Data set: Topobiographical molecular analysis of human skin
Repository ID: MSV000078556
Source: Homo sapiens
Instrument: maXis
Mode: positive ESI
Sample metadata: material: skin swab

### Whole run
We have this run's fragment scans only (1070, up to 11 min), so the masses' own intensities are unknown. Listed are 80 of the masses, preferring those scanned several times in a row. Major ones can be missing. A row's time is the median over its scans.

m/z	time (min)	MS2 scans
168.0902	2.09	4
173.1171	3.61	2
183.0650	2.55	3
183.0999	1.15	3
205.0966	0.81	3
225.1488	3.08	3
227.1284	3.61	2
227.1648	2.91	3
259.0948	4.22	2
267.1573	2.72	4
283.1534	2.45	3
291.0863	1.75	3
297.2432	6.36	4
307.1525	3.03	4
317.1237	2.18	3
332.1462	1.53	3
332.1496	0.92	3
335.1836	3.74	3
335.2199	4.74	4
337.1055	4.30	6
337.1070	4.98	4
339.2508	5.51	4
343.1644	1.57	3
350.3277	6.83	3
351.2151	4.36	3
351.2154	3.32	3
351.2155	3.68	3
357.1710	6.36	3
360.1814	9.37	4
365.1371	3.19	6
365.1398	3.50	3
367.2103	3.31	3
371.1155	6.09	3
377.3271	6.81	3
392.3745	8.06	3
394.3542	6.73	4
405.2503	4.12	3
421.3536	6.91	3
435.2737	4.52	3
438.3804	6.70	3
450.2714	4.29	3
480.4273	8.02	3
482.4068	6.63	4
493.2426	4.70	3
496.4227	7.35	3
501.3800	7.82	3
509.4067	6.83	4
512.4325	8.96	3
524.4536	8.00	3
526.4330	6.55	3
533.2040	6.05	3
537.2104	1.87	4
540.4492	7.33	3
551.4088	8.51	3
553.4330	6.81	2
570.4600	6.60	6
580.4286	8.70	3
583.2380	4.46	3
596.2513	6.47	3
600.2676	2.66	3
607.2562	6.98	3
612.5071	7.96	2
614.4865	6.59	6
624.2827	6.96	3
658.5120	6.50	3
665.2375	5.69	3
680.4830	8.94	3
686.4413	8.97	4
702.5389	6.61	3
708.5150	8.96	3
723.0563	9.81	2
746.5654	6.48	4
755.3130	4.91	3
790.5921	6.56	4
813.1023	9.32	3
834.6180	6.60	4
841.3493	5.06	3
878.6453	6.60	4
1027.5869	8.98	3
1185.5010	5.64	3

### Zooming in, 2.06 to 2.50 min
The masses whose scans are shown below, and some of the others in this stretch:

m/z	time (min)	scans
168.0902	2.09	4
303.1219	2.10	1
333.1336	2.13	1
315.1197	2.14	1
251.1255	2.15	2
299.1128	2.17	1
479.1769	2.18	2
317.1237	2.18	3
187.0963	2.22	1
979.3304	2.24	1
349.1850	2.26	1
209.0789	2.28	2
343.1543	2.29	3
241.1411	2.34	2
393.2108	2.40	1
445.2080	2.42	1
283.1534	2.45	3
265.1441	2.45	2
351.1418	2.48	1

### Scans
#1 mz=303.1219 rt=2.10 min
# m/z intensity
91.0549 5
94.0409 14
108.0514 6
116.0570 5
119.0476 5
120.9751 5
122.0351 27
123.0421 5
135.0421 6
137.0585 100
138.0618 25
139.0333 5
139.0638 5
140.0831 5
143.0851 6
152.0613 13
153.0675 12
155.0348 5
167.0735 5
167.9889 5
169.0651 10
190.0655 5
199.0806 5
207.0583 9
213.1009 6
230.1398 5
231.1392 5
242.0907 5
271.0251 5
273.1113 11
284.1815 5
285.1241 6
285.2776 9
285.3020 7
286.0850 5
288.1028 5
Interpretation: Tentative composition C17H19O5+. Estimated probability 0.58.
Peak formulas, by exact mass: 273.1113 = C16H17O4+ (loss of CH2O); 231.1392 = C15H19O2+ (loss of C2O3); 169.0651 = C12H9O+; 155.0348 = C7H7O4+; 153.0675 = C12H9+; 143.0851 = C11H11+; 137.0585 = C8H9O2+; 135.0421 = C8H7O2+; 123.0421 = C7H7O2+; 119.0476 = C8H7O+; 91.0549 = C7H7+

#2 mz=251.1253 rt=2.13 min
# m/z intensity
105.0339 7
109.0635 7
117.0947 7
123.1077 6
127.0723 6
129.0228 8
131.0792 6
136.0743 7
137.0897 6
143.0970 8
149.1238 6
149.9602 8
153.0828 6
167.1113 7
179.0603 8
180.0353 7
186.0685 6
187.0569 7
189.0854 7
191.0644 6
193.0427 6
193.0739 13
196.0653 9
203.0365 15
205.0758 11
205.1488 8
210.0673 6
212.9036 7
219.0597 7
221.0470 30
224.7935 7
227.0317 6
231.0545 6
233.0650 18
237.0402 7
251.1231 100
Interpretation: Tentative composition C12H20NaO4+. A better scan would help confirm this.

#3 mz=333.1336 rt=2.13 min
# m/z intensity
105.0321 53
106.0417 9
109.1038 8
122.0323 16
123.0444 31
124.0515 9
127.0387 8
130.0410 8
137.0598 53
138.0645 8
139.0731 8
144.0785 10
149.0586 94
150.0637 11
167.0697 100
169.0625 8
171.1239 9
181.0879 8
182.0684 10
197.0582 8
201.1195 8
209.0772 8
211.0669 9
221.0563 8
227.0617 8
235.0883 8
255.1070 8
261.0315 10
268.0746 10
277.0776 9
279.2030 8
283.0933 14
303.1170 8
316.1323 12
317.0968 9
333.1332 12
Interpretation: Tentative composition C18H21O6+. Estimated probability 0.60.
Peak formulas, by exact mass: 333.1332 = precursor; 317.0968 = C17H17O6+ (loss of CH4); 283.0933 = C17H15O4+; 221.0563 = C15H9O2+; 209.0772 = C11H13O4+; 197.0582 = C13H9O2+; 169.0625 = C12H9O+; 167.0697 = C9H11O3+; 149.0586 = C9H9O2+; 139.0731 = C8H11O2+; 137.0598 = C8H9O2+; 127.0387 = C6H7O3+; 123.0444 = C7H7O2+; 105.0321 = C7H5O+

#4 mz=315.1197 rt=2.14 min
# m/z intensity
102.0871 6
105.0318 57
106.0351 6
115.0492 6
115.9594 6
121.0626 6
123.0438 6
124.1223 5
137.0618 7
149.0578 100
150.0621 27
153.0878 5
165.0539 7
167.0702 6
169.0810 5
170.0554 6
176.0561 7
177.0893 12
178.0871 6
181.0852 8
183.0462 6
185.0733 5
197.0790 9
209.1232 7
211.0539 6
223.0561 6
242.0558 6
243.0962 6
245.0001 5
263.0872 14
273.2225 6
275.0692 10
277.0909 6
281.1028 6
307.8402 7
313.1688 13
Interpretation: Likely Diethylene glycol dibenzoate, O=C(OCCOCCOC(=O)c1ccccc1)c1ccccc1 (C18H18O5, [M+H]+). A better scan would help confirm this. Estimated probability 0.80.
Peak formulas, by exact mass: 263.0872 = C14H15O5+ (loss of C4H4); 197.0790 = C10H13O4+; 181.0852 = C10H13O3+ (*COCCOC(=O)c1ccccc1); 177.0893 = C11H13O2+; 167.0702 = C9H11O3+ (*OCCOC(=O)c1ccccc1); 165.0539 = C9H9O3+ (*OCCOC(=O)c1ccccc1); 149.0578 = C9H9O2+ (*CCOC(=O)c1ccccc1); 123.0438 = C7H7O2+ (*OC(=O)c1ccccc1); 121.0626 = C8H9O+; 105.0318 = C7H5O+ benzoyl
Ranked candidates for C18H18O5 [M+H]+: Diethylene glycol dibenzoate, O=C(OCCOCCOC(=O)c1ccccc1)c1ccccc1 (80%); something else (20%)

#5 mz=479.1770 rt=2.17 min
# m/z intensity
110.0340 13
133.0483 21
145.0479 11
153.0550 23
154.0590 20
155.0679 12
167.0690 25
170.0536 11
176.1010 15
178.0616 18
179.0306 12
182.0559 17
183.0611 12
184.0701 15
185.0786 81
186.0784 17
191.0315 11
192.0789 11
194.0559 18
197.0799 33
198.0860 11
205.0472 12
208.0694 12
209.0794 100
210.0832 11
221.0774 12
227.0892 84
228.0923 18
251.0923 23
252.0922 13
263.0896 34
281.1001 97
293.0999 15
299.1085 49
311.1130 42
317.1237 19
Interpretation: Likely Kelampayoside A, COc1cc(OC2OC(COC3OCC(O)(CO)C3O)C(O)C(O)C2O)cc(OC)c1OC or a close isomer (C20H30O13, [M+H]+). Estimated probability 0.86.
Peak formulas, by exact mass: 317.1237 = C14H21O8+; 311.1130 = C15H19O7+; 299.1085 = C14H19O7+; 281.1001 = C14H17O6+; 263.0896 = C14H15O5+; 251.0923 = C13H15O5+; 227.0892 = C11H15O5+; 221.0774 = C12H13O4+; 209.0794 = C11H13O4+; 205.0472 = C11H9O4+; 197.0799 = C10H13O4+; 191.0315 = C10H7O4+; 185.0786 = C9H13O4+; 167.0690 = C9H11O3+; 155.0679 = C8H11O3+; 153.0550 = C8H9O3+; 145.0479 = C6H9O4+; 133.0483 = C5H9O4+
Ranked candidates for C20H30O13 [M+H]+: Kelampayoside A, COc1cc(OC2OC(COC3OCC(O)(CO)C3O)C(O)C(O)C2O)cc(OC)c1OC (24%); COc1cc(OC2OC(COC3OCC(O)C(O)C3O)C(O)C(O)C2O)cc(OC)c1OC (3%); something else (73%)

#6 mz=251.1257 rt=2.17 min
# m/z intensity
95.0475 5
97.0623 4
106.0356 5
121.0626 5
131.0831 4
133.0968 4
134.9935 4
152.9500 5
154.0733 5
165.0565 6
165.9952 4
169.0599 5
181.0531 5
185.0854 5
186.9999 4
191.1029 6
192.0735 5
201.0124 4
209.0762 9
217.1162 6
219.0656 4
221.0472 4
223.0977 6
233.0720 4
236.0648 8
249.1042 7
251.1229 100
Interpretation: Tentative composition C12H20NaO4+. A better scan would help confirm this.

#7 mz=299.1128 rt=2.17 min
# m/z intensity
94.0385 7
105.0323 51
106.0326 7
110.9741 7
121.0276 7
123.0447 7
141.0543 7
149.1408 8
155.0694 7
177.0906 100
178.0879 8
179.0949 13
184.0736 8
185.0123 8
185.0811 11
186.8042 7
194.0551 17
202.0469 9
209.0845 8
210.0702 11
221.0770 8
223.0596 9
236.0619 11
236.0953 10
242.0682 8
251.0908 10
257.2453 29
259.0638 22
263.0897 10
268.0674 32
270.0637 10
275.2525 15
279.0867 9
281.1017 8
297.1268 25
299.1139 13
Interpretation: Tentative composition C14H19O7+. May be an in-source fragment. Estimated probability 0.86.
Peak formulas, by exact mass: 299.1139 = precursor; 281.1017 = C14H17O6+ (loss of H2O); 263.0897 = C14H15O5+ (loss of 2 H2O); 251.0908 = C13H15O5+ (loss of CH4O2); 223.0596 = C11H11O5+ (loss of C3H8O2); 221.0770 = C12H13O4+ (loss of C2H6O3); 185.0811 = C9H13O4+; 177.0906 = C11H13O2+; 155.0694 = C8H11O3+; 141.0543 = C7H9O3+; 123.0447 = C7H7O2+; 121.0276 = C7H5O2+; 105.0323 = C7H5O+

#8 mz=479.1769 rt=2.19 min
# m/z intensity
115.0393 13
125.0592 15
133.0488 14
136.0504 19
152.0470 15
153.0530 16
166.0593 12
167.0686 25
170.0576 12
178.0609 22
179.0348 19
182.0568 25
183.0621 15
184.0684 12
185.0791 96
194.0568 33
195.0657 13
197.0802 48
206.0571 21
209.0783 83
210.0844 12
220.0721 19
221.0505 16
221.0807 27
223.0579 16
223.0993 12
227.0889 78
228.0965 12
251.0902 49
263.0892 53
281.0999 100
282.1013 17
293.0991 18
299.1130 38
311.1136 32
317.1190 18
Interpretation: Likely Kelampayoside A, COc1cc(OC2OC(COC3OCC(O)(CO)C3O)C(O)C(O)C2O)cc(OC)c1OC or a close isomer (C20H30O13, [M+H]+). Estimated probability 0.86.
Peak formulas, by exact mass: 317.1190 = C14H21O8+; 311.1136 = C15H19O7+; 299.1130 = C14H19O7+; 281.0999 = C14H17O6+; 263.0892 = C14H15O5+; 251.0902 = C13H15O5+; 227.0889 = C11H15O5+; 223.0579 = C11H11O5+; 221.0807 = C12H13O4+; 209.0783 = C11H13O4+; 197.0802 = C10H13O4+; 195.0657 = C10H11O4+; 185.0791 = C9H13O4+; 183.0621 = C9H11O4+; 179.0348 = C9H7O4+; 167.0686 = C9H11O3+; 153.0530 = C8H9O3+; 133.0488 = C5H9O4+; 125.0592 = C7H9O2+; 115.0393 = C5H7O3+
Ranked candidates for C20H30O13 [M+H]+: Kelampayoside A, COc1cc(OC2OC(COC3OCC(O)(CO)C3O)C(O)C(O)C2O)cc(OC)c1OC (23%); COc1cc(OC2OC(COC3OCC(O)C(O)C3O)C(O)C(O)C2O)cc(OC)c1OC (3%); something else (74%)

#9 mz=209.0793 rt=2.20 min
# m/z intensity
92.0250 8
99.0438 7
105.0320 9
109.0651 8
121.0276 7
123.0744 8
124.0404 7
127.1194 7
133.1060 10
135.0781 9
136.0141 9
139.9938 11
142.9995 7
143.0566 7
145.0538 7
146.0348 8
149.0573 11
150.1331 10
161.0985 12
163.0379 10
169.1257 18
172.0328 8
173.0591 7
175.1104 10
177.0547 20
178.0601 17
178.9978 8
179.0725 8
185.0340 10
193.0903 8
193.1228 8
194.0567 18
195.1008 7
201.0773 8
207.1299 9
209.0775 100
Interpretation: Tentative composition C11H13O4+. A better scan would help confirm this.

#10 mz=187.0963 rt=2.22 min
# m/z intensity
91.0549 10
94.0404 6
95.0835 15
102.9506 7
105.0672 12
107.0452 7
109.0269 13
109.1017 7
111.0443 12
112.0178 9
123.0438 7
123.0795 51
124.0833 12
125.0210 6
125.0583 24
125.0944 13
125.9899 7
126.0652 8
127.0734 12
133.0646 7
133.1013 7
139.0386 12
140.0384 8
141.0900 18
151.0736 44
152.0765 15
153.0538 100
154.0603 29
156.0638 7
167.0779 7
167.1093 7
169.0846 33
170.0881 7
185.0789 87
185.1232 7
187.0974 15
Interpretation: C9H15O4+; most likely C9H14O4 as [M+H]+. No structure assigned. A better scan would help confirm this. Estimated probability 0.72.
Peak formulas, by exact mass: 187.0974 = precursor; 169.0846 = C9H13O3+ (loss of H2O); 153.0538 = C8H9O3+; 151.0736 = C9H11O2+ (loss of 2 H2O); 141.0900 = C8H13O2+ (loss of CH2O2); 139.0386 = C7H7O3+; 133.0646 = C9H9O+ (loss of 3 H2O); 127.0734 = C7H11O2+ (loss of C2H4O2); 125.0944 = C8H13O+ (loss of CH2O3); 125.0583 = C7H9O2+ (loss of C2H6O2); 125.0210 = C6H5O3+; 123.0795 = C8H11O+ (loss of CH2O2 + H2O); 123.0438 = C7H7O2+; 111.0443 = C6H7O2+ (loss of C3H8O2); 109.1017 = C8H13+ (loss of CH2O4); 109.0269 = C6H5O2+; 95.0835 = C7H11+ (loss of C2H4O4); 91.0549 = C7H7+

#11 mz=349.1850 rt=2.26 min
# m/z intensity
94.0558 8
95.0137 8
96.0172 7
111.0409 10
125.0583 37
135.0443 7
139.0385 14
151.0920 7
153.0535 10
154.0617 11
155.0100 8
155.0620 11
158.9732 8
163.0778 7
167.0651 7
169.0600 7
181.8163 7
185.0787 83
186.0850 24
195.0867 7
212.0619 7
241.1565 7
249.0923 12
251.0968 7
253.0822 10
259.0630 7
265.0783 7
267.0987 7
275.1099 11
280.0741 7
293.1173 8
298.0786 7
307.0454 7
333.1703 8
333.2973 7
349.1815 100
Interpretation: [M+Na]+ of C14H30O8; best candidate, uncertain: heptaethylene glycol, OCCOCCOCCOCCOCCOCCOCCO. Another ion of the same compound would help confirm this. Estimated probability 0.64.
Peak formulas, by exact mass: 349.1815 = precursor; 293.1173 = C10H22NaO8+ (loss of C4H8); 275.1099 = C10H20NaO7+ (loss of C4H10O); 249.0923 = C8H18NaO7+; 195.0867 = C7H15O6+; 153.0535 = C8H9O3+; 139.0385 = C7H7O3+; 135.0443 = C8H7O2+; 111.0409 = C4H8NaO2+; 95.0137 = C5H3O2+

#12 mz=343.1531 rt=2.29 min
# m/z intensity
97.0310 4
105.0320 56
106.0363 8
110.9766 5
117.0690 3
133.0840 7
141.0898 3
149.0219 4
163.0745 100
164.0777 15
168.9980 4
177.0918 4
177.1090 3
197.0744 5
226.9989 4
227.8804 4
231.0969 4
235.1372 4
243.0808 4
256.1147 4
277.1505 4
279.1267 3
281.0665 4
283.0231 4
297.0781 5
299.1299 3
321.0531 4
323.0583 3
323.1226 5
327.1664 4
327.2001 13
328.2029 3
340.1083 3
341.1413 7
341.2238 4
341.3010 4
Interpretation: Tentatively Di(propylene glycol) dibenzoate, CC(COCC(C)OC(=O)c1ccccc1)OC(=O)c1ccccc1 or a related isomer (C20H22O5, [M+H]+). A better scan would help confirm this. Estimated probability 0.62.
Peak formulas, by exact mass: 163.0745 = C10H11O2+; 105.0320 = C7H5O+
Ranked candidates for C20H22O5 [M+H]+: Di(propylene glycol) dibenzoate, CC(COCC(C)OC(=O)c1ccccc1)OC(=O)c1ccccc1 (38%); 2-(2-benzoyloxypropoxy)propyl benzoate, CC(COC(=O)c1ccccc1)OCC(C)OC(=O)c1ccccc1 (6%); 3-(3-benzoyloxypropoxy)propyl benzoate, O=C(OCCCOCCCOC(=O)c1ccccc1)c1ccccc1 (6%); something else (50%)

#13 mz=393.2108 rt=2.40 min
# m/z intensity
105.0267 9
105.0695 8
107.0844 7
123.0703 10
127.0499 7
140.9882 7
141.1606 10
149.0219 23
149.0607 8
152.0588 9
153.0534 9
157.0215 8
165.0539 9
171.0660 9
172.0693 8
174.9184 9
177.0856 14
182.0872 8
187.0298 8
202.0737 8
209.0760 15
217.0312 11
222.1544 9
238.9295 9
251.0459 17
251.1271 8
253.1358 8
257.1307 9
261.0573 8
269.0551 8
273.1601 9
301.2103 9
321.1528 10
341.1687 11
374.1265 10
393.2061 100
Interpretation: Tentative composition C16H34NaO9+. Another ion of the same compound would help confirm this.

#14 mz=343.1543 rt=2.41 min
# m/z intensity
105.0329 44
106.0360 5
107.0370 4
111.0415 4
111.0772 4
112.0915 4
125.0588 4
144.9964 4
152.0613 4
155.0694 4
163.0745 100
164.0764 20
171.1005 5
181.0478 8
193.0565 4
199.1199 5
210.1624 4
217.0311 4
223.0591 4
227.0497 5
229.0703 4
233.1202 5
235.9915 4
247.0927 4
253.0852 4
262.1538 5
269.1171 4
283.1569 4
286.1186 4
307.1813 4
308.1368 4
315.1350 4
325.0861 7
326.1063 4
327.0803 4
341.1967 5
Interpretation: Likely Di(propylene glycol) dibenzoate, CC(COCC(C)OC(=O)c1ccccc1)OC(=O)c1ccccc1 or a close isomer (C20H22O5, [M+H]+). Estimated probability 0.75. Likely class: Benzene and substituted derivatives.
Peak formulas, by exact mass: 269.1171 = C17H17O3+ (loss of C3H6O2); 253.0852 = C16H13O3+ (loss of C4H10O2); 247.0927 = C14H15O4+ (loss of C6H8O); 223.0591 = C11H11O5+; 181.0478 = C9H9O4+; 171.1005 = C9H15O3+; 163.0745 = C10H11O2+; 155.0694 = C8H11O3+; 125.0588 = C7H9O2+; 105.0329 = C7H5O+
Ranked candidates for C20H22O5 [M+H]+: Di(propylene glycol) dibenzoate, CC(COCC(C)OC(=O)c1ccccc1)OC(=O)c1ccccc1 (43%); 3-(3-benzoyloxypropoxy)propyl benzoate, O=C(OCCCOCCCOC(=O)c1ccccc1)c1ccccc1 (8%); 2-(2-benzoyloxypropoxy)propyl benzoate, CC(COC(=O)c1ccccc1)OCC(C)OC(=O)c1ccccc1 (7%); something else (42%)

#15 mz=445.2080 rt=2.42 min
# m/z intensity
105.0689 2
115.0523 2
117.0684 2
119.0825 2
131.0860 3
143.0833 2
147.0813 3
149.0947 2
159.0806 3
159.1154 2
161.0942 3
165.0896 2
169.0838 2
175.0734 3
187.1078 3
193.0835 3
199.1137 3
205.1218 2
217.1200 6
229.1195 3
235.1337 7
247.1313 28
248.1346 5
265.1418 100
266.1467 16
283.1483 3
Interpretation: Tentatively dihydrophaseic acid 4-O-glucoside, CC(C=CC1(O)C2(C)COC1(C)CC(OC1OC(CO)C(O)C(O)C1O)C2)=CC(=O)O or a related isomer (C21H32O10, [M+H]+). Estimated probability 0.69.
Peak formulas, by exact mass: 265.1418 = C15H21O4+; 247.1313 = C15H19O3+; 235.1337 = C14H19O3+; 217.1200 = C14H17O2+

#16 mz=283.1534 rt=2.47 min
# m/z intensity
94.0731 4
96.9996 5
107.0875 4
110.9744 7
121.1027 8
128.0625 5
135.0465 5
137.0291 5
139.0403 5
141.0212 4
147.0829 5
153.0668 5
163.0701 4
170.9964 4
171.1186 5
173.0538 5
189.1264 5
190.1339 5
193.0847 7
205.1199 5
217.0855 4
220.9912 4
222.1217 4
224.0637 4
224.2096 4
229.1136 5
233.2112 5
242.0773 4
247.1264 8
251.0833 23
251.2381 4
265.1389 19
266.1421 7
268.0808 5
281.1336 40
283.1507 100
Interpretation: Tentative composition C15H23O5+. A better scan would help confirm this.

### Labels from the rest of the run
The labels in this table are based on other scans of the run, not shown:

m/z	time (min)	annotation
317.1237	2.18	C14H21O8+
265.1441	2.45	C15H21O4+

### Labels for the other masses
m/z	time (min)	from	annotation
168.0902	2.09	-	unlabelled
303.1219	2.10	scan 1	tentatively C17H19O5+
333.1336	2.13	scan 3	tentatively C18H21O6+
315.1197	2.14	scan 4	likely Diethylene glycol dibenzoate, C18H18O5 [M+H]+, usually a lab contaminant
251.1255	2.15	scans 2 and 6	tentatively C12H20NaO4+
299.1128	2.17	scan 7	tentatively C14H19O7+
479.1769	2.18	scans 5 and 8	likely Kelampayoside A or an isomer, C20H30O13 [M+H]+
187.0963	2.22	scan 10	probably C9H14O4 [M+H]+
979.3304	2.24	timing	probably [2M+Na]+ of the molecule that gives 479.1769 (likely Kelampayoside A or an isomer)
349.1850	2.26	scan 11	tentatively heptaethylene glycol, C14H30O8 [M+Na]+, usually a lab contaminant
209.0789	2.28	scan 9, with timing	tentatively C11H13O4+, though it may just be [M+Na]+ of the molecule that gives 187.0963 (C9H14O4)
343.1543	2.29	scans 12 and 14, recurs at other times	likely Di(propylene glycol) dibenzoate or an isomer, C20H22O5 [M+H]+, usually a lab contaminant (perhaps background, or a peak's tail)
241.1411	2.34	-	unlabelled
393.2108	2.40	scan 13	tentatively C16H34NaO9+
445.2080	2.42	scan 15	tentatively dihydrophaseic acid 4-O-glucoside or an isomer, C21H32O10 [M+H]+
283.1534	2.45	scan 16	tentatively C15H23O5+
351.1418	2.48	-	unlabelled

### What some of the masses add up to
- At 2.18 min, 2 masses probably come from one molecule, likely Kelampayoside A or an isomer (C20H30O13): 479.1769 [M+H]+ and 979.3304 [2M+Na]+.